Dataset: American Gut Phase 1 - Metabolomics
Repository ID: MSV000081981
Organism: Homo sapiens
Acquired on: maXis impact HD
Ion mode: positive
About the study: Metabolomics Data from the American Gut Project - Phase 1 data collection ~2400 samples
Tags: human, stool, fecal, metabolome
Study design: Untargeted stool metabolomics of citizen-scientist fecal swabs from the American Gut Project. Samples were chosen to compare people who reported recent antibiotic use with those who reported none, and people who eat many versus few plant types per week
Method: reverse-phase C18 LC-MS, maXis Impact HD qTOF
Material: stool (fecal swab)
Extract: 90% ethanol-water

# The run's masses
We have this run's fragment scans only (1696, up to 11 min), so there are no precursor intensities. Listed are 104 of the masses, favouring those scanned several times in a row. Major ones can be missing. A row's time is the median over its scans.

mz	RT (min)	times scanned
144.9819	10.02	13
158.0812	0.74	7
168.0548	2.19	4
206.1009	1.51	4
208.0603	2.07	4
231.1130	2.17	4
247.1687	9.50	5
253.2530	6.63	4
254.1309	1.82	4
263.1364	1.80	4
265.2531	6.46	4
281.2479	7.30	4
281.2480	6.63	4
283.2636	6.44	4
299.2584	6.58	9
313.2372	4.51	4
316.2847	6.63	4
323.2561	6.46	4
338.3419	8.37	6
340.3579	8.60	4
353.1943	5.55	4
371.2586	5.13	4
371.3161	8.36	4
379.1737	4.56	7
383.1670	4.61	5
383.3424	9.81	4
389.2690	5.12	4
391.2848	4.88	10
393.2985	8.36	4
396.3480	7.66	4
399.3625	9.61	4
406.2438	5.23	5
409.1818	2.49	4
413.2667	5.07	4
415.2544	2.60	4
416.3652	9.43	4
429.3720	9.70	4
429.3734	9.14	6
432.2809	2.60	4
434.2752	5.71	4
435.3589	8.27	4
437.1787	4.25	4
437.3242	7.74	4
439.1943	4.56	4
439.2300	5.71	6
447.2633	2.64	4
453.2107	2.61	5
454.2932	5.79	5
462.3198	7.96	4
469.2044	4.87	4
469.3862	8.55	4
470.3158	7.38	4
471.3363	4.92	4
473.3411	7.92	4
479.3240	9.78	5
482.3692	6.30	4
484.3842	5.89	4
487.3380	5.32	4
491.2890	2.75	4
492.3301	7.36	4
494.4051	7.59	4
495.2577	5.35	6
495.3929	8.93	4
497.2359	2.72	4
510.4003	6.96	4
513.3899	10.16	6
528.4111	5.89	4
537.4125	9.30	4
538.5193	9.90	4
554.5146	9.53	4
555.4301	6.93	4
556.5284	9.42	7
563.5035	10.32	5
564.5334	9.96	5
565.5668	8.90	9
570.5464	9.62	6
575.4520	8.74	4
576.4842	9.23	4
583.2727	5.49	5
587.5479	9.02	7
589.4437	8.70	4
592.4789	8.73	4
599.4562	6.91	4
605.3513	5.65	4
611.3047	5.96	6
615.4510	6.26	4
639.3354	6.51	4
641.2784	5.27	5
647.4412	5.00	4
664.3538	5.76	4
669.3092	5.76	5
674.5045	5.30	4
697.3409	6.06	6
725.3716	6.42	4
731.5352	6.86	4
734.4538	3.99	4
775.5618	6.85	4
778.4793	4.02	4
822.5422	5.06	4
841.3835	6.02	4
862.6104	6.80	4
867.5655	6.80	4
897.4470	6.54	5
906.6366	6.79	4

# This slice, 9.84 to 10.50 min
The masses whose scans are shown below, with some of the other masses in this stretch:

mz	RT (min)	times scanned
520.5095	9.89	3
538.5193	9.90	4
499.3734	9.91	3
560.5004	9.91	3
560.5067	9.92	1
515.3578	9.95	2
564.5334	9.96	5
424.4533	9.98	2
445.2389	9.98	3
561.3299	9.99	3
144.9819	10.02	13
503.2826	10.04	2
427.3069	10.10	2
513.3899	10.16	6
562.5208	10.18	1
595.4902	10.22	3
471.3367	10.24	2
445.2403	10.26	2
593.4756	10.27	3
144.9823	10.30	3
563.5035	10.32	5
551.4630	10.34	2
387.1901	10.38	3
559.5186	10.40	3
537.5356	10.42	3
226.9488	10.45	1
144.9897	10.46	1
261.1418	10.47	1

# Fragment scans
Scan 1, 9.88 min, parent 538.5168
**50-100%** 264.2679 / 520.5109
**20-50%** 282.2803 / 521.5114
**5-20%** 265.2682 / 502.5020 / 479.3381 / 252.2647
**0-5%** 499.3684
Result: Fragments are those of a ceramide. Mass fits Cer 18:1;O2/16:0, C34H67NO3, as [M+H]+.
Annotated peaks:
  m/z 520.5109 C34H66NO2+
  m/z 282.2803 C18H36NO+
  m/z 264.2679 C18H34N+

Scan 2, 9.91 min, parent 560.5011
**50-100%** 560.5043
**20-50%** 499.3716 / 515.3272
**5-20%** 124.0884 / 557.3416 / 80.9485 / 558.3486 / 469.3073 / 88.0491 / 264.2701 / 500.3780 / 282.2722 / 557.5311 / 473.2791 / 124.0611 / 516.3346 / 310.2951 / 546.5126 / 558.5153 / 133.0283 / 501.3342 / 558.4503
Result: Comes out with scan 1, and together they fit one molecule, C34H67NO3, as [M+H]+ there and [M+Na]+ here. From this scan alone: Ion formula C36H66NO3+; adduct and structure open. A better scan would help confirm this.

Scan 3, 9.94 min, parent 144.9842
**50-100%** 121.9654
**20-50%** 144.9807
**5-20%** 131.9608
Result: Likely inorganic or metal-containing ion. A better scan would help confirm this. (p = 0.55)

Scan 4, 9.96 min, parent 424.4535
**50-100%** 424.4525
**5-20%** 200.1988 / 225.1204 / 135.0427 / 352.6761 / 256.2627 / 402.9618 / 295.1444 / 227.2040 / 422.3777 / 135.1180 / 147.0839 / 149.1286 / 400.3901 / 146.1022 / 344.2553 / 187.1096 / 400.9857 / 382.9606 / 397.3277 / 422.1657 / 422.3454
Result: Best ion formula, uncertain: C28H58NO+. A better scan would help confirm this.

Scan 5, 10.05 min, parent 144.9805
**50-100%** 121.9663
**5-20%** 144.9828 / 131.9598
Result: Likely inorganic or metal-containing ion. (p = 0.80)

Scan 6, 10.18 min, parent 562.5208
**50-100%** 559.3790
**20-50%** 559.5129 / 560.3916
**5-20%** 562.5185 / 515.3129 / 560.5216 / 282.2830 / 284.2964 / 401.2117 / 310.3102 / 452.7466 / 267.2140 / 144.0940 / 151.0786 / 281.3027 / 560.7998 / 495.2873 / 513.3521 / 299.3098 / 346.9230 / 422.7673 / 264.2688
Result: Best ion formula, uncertain: C36H68NO3+. A better scan would help confirm this.

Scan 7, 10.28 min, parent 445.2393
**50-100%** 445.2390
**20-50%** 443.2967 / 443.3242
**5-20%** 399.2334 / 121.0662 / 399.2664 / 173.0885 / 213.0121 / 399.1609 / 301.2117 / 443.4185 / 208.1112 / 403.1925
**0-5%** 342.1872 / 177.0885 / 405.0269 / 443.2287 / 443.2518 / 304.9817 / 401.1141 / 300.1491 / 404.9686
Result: Losses from the precursor: C3H6 to 403.1925, CH2O2 to 399.2334.

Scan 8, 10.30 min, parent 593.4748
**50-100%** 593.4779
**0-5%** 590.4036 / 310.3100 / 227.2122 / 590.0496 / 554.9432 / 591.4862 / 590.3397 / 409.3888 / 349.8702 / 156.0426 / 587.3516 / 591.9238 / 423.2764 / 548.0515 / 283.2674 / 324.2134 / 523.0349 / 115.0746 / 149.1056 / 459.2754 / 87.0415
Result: Best ion formula, uncertain: C36H65O6+. A better scan would help confirm this.

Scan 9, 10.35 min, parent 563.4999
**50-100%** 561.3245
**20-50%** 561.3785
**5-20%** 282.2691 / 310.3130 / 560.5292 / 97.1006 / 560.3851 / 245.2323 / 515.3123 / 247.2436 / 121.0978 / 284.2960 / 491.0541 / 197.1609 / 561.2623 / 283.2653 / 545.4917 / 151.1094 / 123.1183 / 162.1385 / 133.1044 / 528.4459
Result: Best ion formula, uncertain: C36H67O4+. A better scan would help confirm this. Much of the strong signal is not assigned to this ion.

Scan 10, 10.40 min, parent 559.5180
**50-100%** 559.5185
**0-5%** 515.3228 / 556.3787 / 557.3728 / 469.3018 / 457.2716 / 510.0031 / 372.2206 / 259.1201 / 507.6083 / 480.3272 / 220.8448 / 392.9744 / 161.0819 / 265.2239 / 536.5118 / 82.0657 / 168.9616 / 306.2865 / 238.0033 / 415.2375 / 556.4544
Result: Best ion formula, uncertain: C34H68N2NaO2+. This ion alone may not settle the call.

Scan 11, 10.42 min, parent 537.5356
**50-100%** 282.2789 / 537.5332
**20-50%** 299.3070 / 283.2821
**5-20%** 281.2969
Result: [M+H]+ of C34H68N2O2; a weak lead is N-[2-(hexadecanoylamino)ethyl]hexadecanamide, CCCCCCCCCCCCCCCC(=O)NCCNC(=O)CCCCCCCCCCCCCCC or something close to it. (p = 0.66). Likely class: Fatty Acyls.
Annotated peaks:
  m/z 537.5332 precursor
  m/z 299.3070 C18H39N2O+
  m/z 282.2789 C18H36NO+
  m/z 281.2969 C18H37N2+

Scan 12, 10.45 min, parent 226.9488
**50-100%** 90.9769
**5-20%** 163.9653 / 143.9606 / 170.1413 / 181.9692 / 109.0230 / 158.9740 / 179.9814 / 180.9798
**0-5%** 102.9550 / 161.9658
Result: Likely salt cluster ion. A better scan would help confirm this. (p = 0.77)

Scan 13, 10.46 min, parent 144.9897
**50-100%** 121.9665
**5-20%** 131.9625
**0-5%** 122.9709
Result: Likely inorganic or metal-containing ion. (p = 0.80)

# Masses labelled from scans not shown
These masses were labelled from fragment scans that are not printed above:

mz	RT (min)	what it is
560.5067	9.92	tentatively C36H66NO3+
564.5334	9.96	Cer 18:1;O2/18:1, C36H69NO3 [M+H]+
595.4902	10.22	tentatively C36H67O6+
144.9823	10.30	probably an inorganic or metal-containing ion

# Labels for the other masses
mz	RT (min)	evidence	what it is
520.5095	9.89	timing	probably [M+H-H2O]+ of the molecule that gives 538.5193 (Cer 18:1;O2/16:0)
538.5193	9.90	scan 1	Cer 18:1;O2/16:0, C34H67NO3 [M+H]+
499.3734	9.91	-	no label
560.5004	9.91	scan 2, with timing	probably C36H66NO3+, though it may just be [M+Na]+ of the molecule that gives 538.5193 (Cer 18:1;O2/16:0)
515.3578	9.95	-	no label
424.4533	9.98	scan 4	tentatively C28H58NO+
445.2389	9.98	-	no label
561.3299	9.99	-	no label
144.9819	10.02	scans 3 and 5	probably an inorganic or metal-containing ion
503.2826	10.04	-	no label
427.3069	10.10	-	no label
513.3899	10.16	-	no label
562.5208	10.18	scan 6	tentatively C36H68NO3+
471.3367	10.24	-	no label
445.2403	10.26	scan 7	no label
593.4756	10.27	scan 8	tentatively C36H65O6+
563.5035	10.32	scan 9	tentatively C36H67O4+ (the spectrum may be mixed)
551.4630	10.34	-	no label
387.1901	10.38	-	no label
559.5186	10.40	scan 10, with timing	probably [M+Na]+ of the molecule that gives 537.5356 (tentatively N-[2-(hexadecanoylamino)ethyl]hexadecanamide or an isomer), usually a lab contaminant
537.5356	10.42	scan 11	tentatively N-[2-(hexadecanoylamino)ethyl]hexadecanamide or an isomer, C34H68N2O2 [M+H]+, usually a lab contaminant
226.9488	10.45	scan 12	probably a salt cluster ion
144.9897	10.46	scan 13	probably an inorganic or metal-containing ion
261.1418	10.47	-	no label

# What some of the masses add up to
- At 9.90 min, 2 masses probably come from one molecule, Cer 18:1;O2/16:0 (C34H67NO3): 538.5193 [M+H]+ and 520.5095 [M+H-H2O]+.
- At 10.42 min, 2 masses probably come from one molecule, tentatively N-[2-(hexadecanoylamino)ethyl]hexadecanamide or an isomer (C34H68N2O2), usually a lab contaminant: 537.5356 [M+H]+ and 559.5186 [M+Na]+.